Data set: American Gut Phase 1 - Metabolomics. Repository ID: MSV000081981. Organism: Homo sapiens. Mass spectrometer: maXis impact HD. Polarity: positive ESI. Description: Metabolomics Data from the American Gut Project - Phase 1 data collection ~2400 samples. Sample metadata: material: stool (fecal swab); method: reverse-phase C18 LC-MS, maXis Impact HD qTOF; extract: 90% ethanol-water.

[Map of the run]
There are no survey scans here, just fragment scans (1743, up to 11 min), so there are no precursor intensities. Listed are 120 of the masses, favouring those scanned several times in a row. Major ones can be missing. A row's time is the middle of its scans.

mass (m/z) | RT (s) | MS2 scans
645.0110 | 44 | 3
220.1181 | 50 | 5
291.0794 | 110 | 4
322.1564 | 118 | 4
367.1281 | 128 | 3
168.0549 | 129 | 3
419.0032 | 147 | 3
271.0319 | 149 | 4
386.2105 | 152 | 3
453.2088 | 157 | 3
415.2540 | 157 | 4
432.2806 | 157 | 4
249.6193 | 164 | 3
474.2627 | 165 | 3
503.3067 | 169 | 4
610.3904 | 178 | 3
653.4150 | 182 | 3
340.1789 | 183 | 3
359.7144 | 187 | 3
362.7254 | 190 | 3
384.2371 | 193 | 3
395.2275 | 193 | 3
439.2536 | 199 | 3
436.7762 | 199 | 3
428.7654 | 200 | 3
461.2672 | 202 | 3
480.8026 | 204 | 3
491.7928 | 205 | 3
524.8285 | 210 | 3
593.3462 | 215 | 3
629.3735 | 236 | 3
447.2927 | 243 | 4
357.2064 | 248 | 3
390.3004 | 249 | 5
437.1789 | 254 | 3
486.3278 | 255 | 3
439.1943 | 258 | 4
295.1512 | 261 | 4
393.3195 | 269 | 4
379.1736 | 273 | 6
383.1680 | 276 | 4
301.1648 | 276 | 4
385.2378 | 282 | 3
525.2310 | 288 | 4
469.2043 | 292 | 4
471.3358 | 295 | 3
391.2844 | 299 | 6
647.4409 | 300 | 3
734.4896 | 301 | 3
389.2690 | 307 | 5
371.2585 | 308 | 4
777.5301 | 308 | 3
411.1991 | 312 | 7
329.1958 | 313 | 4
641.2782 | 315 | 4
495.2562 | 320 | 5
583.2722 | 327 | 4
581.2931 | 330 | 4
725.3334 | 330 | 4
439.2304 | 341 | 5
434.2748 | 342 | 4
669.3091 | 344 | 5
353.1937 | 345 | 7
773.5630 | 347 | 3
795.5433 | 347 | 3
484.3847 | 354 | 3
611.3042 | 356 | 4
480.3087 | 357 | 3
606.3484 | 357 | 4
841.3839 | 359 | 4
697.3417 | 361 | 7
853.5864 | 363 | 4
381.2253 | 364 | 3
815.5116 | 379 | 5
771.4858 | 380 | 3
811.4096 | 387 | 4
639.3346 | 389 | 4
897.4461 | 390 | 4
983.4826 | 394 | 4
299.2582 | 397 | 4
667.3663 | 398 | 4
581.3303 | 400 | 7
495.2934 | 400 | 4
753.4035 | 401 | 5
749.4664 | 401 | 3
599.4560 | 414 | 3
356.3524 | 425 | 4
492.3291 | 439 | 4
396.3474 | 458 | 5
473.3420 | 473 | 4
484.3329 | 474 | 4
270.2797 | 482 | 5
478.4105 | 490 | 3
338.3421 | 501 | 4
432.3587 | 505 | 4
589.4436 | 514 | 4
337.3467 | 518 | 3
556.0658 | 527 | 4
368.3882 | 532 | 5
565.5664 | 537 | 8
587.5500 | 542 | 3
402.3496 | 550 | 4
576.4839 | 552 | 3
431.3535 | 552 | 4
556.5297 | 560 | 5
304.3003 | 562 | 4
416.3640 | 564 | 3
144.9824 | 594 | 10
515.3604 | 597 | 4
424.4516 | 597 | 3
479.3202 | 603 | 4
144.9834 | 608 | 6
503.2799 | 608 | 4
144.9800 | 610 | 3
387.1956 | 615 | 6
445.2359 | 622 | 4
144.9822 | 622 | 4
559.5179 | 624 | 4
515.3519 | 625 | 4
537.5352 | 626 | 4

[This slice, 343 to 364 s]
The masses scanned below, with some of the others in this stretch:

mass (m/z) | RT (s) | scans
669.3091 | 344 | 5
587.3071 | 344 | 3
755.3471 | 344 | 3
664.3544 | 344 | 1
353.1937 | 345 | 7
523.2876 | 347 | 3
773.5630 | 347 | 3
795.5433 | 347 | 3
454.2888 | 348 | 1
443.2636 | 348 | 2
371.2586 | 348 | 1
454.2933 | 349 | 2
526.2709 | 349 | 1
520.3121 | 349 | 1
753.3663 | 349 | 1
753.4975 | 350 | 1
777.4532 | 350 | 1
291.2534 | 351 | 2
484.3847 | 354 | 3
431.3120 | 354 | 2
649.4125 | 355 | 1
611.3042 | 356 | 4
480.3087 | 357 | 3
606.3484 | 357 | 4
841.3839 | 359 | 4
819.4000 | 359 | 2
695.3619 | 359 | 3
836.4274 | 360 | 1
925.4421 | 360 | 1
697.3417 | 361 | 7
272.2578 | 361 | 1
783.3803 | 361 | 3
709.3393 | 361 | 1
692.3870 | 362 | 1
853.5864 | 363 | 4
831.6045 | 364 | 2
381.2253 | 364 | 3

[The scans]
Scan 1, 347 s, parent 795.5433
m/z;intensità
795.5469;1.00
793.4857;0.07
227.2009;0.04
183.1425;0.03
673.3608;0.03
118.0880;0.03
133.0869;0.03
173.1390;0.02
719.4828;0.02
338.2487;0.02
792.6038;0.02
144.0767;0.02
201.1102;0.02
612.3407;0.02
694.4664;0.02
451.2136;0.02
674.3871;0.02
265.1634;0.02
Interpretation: Ion formula probably C39H80NaO14+. This ion alone may not settle the call.

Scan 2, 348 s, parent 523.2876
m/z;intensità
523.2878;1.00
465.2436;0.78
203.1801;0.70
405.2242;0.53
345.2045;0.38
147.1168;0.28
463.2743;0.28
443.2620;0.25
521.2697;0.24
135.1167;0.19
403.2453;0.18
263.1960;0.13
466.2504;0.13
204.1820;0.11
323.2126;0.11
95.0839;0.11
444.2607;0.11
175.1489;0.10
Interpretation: Likely formula C26H44O9 ([M+Na]+, ion C26H44NaO9+). Estimated probability 0.83.
Annotated peaks: 523.2878 precursor; 465.2436 C23H38NaO8+ loss of C3H6O; 405.2242 C21H34NaO6+; 403.2453 C22H36NaO5+; 345.2045 C19H30NaO4+; 203.1801 C15H23+; 175.1489 C13H19+; 147.1168 C11H15+; 135.1167 C10H15+

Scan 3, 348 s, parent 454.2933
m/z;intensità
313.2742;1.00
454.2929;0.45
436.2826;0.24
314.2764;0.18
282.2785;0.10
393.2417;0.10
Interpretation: Level 3: LPE 16:0 | C21H44NO7P | [M+H]+. Branching and the place of the chain on the backbone are not determined.
Annotated peaks: 454.2929 precursor; 436.2826 C21H43NO6P+ loss of H2O; 393.2417 C19H38O6P+ loss of C2H7NO; 313.2742 C19H37O3+; 282.2785 C18H36NO+

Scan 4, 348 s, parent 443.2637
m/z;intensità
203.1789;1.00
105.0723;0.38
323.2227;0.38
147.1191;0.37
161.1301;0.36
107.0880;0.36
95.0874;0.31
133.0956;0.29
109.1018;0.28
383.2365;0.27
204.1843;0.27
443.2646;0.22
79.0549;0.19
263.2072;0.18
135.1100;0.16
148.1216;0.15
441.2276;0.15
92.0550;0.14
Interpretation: Ion formula probably C23H39O8+. Some main peaks are unassigned, so the spectrum may be mixed.

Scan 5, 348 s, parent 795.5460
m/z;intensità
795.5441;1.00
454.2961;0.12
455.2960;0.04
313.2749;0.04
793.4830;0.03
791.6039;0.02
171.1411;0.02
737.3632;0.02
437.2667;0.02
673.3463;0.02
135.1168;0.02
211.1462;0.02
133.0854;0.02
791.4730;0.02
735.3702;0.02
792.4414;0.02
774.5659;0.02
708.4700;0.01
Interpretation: Ion formula probably C39H80NaO14+. This ion alone may not settle the call.

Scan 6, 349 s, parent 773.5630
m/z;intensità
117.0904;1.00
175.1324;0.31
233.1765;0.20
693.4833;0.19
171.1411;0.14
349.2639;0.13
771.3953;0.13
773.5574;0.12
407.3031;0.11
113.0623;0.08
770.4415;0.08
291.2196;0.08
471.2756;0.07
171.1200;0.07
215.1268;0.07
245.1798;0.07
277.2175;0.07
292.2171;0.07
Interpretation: Tentatively CC(O)COC(C)COC(C)COC(C)COC(C)COC(C)COC(C)COC(C)COC(C)COC(C)COC(C)COC(C)COC(C)CO (C39H80O14, [M+H]+). This scan alone may not settle the call. Estimated probability 0.66.
Candidates for C39H80O14 [M+H]+, with the chance of each: CC(O)COC(C)COC(C)COC(C)COC(C)COC(C)COC(C)COC(C)COC(C)COC(C)COC(C)COC(C)COC(C)CO 0.66; not listed 0.34
Annotated peaks: 773.5574 precursor; 693.4833 C36H69O12+; 407.3031 C21H43O7+; 277.2175 C18H29O2+; 233.1765 C12H25O4+; 215.1268 C11H19O4+; 175.1324 C9H19O3+; 117.0904 C6H13O2+

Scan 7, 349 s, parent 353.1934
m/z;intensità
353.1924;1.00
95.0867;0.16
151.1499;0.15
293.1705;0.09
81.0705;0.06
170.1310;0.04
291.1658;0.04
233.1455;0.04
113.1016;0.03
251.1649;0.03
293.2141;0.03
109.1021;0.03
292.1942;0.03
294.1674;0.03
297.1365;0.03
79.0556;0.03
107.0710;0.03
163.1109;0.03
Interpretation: Composition C17H30NaO6+; not identified further. This scan alone may not settle the call.

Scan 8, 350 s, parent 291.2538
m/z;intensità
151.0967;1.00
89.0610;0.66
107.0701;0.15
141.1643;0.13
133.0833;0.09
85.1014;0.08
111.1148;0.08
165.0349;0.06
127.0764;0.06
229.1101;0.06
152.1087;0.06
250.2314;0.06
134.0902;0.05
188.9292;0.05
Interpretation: Likely formula C16H34O4 ([M+H]+, ion C16H35O4+). Estimated probability 0.90. Likely class: Organooxygen compounds. This scan alone may not settle the call.
Candidates for C16H34O4 [M+H]+, with the chance of each: 2-[2-(2-decoxyethoxy)ethoxy]ethanol, CCCCCCCCCCOCCOCCOCCO 0.44; 2-[2-(2-decan-2-yloxyethoxy)ethoxy]ethanol, CCCCCCCCC(C)OCCOCCOCCO 0.13; 2-[2-(2-decan-3-yloxyethoxy)ethoxy]ethanol, CCCCCCCC(CC)OCCOCCOCCO 0.04; not listed 0.39
Annotated peaks: 151.0967 C6H15O4+; 141.1643 C10H21+; 127.0764 C7H11O2+; 107.0701 C4H11O3+; 85.1014 C6H13+

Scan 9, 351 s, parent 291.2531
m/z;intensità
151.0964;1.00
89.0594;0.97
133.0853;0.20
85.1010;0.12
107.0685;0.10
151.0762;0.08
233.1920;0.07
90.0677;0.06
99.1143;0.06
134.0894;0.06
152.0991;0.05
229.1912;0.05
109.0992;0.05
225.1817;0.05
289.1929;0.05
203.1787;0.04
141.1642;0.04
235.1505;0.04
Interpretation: Likely formula C16H34O4 ([M+H]+, ion C16H35O4+). Estimated probability 0.95.
Annotated peaks: 203.1787 C15H23+; 151.0964 C6H15O4+; 141.1642 C10H21+; 85.1010 C6H13+

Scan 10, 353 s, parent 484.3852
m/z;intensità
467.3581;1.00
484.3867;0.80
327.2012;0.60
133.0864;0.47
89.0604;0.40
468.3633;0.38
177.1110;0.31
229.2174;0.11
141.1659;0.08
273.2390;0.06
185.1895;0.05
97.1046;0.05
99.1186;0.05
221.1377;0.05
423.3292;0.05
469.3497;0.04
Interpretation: Tentatively CCCCCCCCCCOCCOCCOCCOCCOCCOCCOCCO or a related isomer (C24H50O8, [M+NH4]+). Estimated probability 0.57. Likely class: Organooxygen compounds.
Annotated peaks: 484.3867 precursor; 467.3581 C24H51O8+ loss of NH3; 327.2012 C14H31O8+; 229.2174 C14H29O2+; 221.1377 C10H21O5+; 185.1895 C12H25O+; 89.0604 C4H9O2+

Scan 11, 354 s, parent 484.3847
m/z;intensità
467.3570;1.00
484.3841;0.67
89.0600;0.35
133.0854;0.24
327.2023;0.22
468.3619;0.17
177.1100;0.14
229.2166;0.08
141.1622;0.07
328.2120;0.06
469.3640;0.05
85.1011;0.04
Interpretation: Tentatively CCCCCCCCCCOCCOCCOCCOCCOCCOCCOCCO or a related isomer (C24H50O8, [M+NH4]+). Estimated probability 0.57. Likely class: Organooxygen compounds.
Annotated peaks: 484.3841 precursor; 467.3570 C24H51O8+ loss of NH3; 327.2023 C14H31O8+; 229.2166 C14H29O2+; 89.0600 C4H9O2+; 85.1011 C6H13+

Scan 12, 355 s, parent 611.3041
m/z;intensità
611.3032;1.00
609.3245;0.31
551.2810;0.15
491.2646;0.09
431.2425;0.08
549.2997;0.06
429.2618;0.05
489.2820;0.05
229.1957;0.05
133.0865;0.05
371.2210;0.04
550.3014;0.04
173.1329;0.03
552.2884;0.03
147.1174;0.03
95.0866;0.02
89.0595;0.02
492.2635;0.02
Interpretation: Ion formula probably C29H48NaO12+. This scan alone may not settle the call. Estimated probability 0.86.
Annotated peaks: 611.3032 precursor; 552.2884 C27H45NaO10+•; 551.2810 C27H44NaO10+ loss of C2H4O2; 550.3014 C26H46O12+•; 489.2820 C26H42NaO7+; 431.2425 C23H36NaO6+; 371.2210 C21H32NaO4+; 229.1957 C17H25+; 173.1329 C13H17+; 147.1174 C11H15+; 95.0866 C7H11+; 89.0595 C4H9O2+

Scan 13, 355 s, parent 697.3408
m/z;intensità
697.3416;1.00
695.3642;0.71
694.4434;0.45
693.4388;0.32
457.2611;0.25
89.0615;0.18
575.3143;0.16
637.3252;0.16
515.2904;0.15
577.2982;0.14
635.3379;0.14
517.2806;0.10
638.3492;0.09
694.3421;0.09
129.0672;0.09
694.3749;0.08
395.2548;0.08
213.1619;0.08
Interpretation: Ion formula probably C33H54NaO14+. This scan alone may not settle the call.

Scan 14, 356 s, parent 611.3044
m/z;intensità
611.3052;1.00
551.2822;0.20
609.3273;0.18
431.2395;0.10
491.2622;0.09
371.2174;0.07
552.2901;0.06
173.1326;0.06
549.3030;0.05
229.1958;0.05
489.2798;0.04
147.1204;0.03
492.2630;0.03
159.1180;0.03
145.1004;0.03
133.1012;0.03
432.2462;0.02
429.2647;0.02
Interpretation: Ion formula probably C29H48NaO12+. This scan alone may not settle the call. Estimated probability 0.86.
Annotated peaks: 611.3052 precursor; 552.2901 C27H45NaO10+•; 551.2822 C27H44NaO10+ loss of C2H4O2; 549.3030 C28H46NaO9+ loss of CH2O3; 432.2462 C23H37NaO6+•; 431.2395 C23H36NaO6+; 429.2647 C26H37O5+; 229.1958 C17H25+; 173.1326 C13H17+; 159.1180 C12H15+; 145.1004 C11H13+

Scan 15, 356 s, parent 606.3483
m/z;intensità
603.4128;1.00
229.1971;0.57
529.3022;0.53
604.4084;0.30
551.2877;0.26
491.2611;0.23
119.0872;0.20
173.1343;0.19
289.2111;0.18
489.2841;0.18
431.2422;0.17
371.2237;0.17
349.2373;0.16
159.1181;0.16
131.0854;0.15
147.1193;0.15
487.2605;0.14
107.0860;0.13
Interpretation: Ion formula probably C29H52NO12+. This scan alone may not settle the call.

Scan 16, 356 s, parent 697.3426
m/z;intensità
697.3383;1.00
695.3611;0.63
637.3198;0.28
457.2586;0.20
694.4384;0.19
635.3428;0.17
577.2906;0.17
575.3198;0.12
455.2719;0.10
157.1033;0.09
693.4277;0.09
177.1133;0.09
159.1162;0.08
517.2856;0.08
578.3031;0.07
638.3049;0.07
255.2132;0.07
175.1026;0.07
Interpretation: Ion formula probably C33H54NaO14+. This scan alone may not settle the call.

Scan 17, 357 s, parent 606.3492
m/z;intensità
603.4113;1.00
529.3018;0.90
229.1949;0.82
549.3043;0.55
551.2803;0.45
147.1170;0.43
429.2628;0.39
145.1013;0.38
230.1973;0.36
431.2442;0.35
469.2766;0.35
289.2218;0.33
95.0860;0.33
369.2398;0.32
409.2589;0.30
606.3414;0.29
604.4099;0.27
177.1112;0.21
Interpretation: Ion formula probably C29H52NO12+. This scan alone may not settle the call.

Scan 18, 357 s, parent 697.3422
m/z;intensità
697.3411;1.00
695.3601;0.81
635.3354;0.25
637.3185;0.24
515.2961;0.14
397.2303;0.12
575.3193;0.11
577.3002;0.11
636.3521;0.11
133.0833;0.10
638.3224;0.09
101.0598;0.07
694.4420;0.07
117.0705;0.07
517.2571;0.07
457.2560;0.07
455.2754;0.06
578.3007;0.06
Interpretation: Ion formula probably C33H54NaO14+. This scan alone may not settle the call.

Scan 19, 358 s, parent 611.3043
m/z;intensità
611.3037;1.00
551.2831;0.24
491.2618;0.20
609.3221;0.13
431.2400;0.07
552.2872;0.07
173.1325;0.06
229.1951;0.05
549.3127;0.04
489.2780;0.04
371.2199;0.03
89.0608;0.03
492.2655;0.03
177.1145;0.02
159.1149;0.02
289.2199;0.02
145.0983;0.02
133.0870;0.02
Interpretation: Ion formula probably C29H48NaO12+. This scan alone may not settle the call. Estimated probability 0.82.
Annotated peaks: 611.3037 precursor; 551.2831 C27H44NaO10+ loss of C2H4O2; 431.2400 C23H36NaO6+; 371.2199 C21H32NaO4+; 229.1951 C17H25+; 173.1325 C13H17+; 89.0608 C4H9O2+

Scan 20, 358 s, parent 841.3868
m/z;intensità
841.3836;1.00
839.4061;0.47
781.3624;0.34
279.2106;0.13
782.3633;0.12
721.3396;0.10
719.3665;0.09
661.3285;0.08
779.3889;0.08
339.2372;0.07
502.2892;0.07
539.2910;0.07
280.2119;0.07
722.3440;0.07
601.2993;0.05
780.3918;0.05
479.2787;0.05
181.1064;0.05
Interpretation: Ion formula probably C39H62NaO18+. This ion alone may not settle the call. Estimated probability 0.56.
Annotated peaks: 841.3836 precursor; 781.3624 C37H58NaO16+ loss of C2H4O2; 780.3918 C38H61NaO15+•; 601.2993 C31H46NaO10+; 502.2892 C27H43NaO7+•; 479.2787 C28H40NaO5+; 339.2372 C16H35O7+; 279.2106 C21H27+; 181.1064 C7H17O5+

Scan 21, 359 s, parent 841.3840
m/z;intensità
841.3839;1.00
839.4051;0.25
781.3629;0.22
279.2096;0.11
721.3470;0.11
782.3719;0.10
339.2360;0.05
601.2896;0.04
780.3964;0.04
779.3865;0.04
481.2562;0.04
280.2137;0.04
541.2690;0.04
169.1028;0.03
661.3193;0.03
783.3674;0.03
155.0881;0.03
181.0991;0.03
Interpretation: Ion formula probably C39H62NaO18+. This ion alone may not settle the call. Estimated probability 0.78.
Annotated peaks: 841.3839 precursor; 781.3629 C37H58NaO16+ loss of C2H4O2; 779.3865 C38H60NaO15+ loss of CH2O3; 721.3470 C37H53O14+; 661.3193 C33H50NaO12+; 601.2896 C29H45O13+; 481.2562 C27H38NaO6+

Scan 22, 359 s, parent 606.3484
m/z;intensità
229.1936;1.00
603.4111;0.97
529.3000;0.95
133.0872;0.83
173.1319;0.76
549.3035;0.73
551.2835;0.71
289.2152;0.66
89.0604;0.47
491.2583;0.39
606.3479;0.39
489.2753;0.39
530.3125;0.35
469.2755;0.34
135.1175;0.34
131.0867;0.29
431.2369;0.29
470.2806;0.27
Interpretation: Ion formula probably C29H52NO12+. This scan alone may not settle the call.

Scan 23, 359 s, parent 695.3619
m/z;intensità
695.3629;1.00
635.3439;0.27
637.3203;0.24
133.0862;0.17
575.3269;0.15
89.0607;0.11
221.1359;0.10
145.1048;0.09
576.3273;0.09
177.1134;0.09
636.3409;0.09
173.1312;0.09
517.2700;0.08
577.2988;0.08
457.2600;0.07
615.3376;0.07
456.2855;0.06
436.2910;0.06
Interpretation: Composition C36H55O13+; not identified further. This scan alone may not settle the call. Estimated probability 0.93.
Annotated peaks: 637.3203 C33H49O12+ loss of C3H6O; 635.3439 C34H51O11+ loss of C2H4O2; 615.3376 C31H51O12+ loss of C5H4O; 577.2988 C31H45O10+; 576.3273 C32H48O9+•; 457.2600 C27H37O6+; 456.2855 C28H40O5+•; 177.1134 C8H17O4+; 89.0607 C4H9O2+

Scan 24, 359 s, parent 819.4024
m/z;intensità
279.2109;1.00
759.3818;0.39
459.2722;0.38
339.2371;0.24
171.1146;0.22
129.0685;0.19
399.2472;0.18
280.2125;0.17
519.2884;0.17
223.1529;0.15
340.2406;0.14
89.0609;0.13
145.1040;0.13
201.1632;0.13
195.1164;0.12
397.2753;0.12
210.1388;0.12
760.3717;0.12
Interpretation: Ion formula probably C39H63O18+. This scan alone may not settle the call. Estimated probability 0.76.
Annotated peaks: 759.3818 C37H59O16+ loss of C2H4O2; 459.2722 C27H39O6+; 397.2753 C26H37O3+; 340.2406 C23H32O2+•; 339.2371 C16H35O7+; 279.2109 C21H27+; 223.1529 C10H23O5+; 201.1632 C15H21+; 195.1164 C15H15+

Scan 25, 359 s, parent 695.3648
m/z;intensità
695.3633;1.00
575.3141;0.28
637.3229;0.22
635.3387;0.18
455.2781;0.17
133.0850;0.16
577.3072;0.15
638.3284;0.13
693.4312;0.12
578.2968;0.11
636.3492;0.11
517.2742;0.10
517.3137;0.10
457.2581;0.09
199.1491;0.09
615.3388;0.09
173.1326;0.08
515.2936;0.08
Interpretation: Composition C36H55O13+; not identified further. This scan alone may not settle the call.

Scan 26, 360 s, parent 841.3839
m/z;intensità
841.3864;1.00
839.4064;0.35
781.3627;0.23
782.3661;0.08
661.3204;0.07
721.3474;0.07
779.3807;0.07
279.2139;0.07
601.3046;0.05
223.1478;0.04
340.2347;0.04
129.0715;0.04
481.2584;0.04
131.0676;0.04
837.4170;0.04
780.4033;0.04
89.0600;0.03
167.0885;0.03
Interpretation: Ion formula probably C39H62NaO18+. This ion alone may not settle the call. Estimated probability 0.76.
Annotated peaks: 841.3864 precursor; 781.3627 C37H58NaO16+ loss of C2H4O2; 779.3807 C38H60NaO15+ loss of CH2O3; 721.3474 C37H53O14+; 661.3204 C33H50NaO12+; 481.2584 C27H38NaO6+; 223.1478 C17H19+; 89.0600 C4H9O2+

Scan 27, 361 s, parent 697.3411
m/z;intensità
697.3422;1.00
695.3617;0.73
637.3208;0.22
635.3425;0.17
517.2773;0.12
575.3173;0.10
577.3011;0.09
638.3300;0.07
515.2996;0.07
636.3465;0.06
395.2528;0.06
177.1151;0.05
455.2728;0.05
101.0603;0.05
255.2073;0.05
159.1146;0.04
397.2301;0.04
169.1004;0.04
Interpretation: Ion formula probably C33H54NaO14+. This scan alone may not settle the call. Estimated probability 0.76.
Annotated peaks: 697.3422 precursor; 637.3208 C31H50NaO12+ loss of C2H4O2; 635.3425 C32H52NaO11+ loss of CH2O3; 575.3173 C30H48NaO9+; 517.2773 C27H42NaO8+; 169.1004 C13H13+; 101.0603 C5H9O2+

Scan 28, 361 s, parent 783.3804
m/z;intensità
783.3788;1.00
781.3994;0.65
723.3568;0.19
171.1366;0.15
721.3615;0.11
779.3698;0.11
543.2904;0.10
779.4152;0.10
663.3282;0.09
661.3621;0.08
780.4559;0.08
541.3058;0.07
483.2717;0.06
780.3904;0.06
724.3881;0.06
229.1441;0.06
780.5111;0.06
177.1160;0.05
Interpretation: Unassigned.

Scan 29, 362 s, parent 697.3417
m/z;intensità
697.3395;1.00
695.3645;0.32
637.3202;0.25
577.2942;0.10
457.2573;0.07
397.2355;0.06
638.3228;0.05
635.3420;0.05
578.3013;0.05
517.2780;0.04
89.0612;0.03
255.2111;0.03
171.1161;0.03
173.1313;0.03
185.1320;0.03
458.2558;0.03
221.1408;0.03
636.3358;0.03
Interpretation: Ion formula probably C33H54NaO14+. This scan alone may not settle the call.

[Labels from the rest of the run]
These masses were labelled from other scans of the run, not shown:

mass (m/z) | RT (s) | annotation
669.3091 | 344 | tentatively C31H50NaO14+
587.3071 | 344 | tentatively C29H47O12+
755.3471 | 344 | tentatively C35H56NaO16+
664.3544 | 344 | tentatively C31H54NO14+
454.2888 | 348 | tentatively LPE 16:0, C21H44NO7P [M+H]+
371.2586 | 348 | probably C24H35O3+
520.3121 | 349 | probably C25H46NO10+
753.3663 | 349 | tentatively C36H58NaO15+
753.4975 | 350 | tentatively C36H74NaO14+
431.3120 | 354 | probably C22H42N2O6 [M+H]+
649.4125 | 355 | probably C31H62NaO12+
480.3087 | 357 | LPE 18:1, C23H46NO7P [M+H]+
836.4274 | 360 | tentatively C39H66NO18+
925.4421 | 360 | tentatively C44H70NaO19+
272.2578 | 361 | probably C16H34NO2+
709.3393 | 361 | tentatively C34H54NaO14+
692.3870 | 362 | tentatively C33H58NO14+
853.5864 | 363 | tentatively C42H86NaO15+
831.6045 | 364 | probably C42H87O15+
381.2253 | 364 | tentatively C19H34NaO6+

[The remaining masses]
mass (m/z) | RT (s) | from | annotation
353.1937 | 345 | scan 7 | probably C17H30NaO6+
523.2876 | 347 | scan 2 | probably C26H44O9 [M+Na]+
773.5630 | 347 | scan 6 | tentatively CC(O)COC(C)COC(C)COC(C)COC(C)COC(C)COC(C)COC(C)COC(C)COC(C)COC(C)COC(C)COC(C)CO, C39H80O14 [M+H]+, usually a lab contaminant
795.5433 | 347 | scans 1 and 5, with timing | probably [M+Na]+ of the molecule that gives 773.5630 (C39H80O14), usually a lab contaminant
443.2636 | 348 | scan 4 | tentatively C23H39O8+ (the spectrum may be mixed)
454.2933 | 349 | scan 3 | LPE 16:0, C21H44NO7P [M+H]+
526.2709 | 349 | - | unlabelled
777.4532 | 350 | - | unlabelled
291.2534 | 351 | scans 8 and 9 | probably C16H34O4 [M+H]+
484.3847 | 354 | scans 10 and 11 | tentatively CCCCCCCCCCOCCOCCOCCOCCOCCOCCOCCO or an isomer, C24H50O8 [M+NH4]+, usually a lab contaminant
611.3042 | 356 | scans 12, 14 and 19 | tentatively C29H48NaO12+
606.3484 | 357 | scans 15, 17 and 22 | tentatively C29H52NO12+
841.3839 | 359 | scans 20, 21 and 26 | tentatively C39H62NaO18+
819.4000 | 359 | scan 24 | tentatively C39H63O18+
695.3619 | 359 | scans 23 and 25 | probably C36H55O13+
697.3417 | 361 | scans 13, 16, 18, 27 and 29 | tentatively C33H54NaO14+
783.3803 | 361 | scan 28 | unlabelled

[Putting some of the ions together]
- At 347 s, 2 masses probably come from one molecule, tentatively CC(O)COC(C)COC(C)COC(C)COC(C)COC(C)COC(C)COC(C)COC(C)COC(C)COC(C)COC(C)COC(C)CO (C39H80O14), usually a lab contaminant: 773.5630 [M+H]+ and 795.5433 [M+Na]+.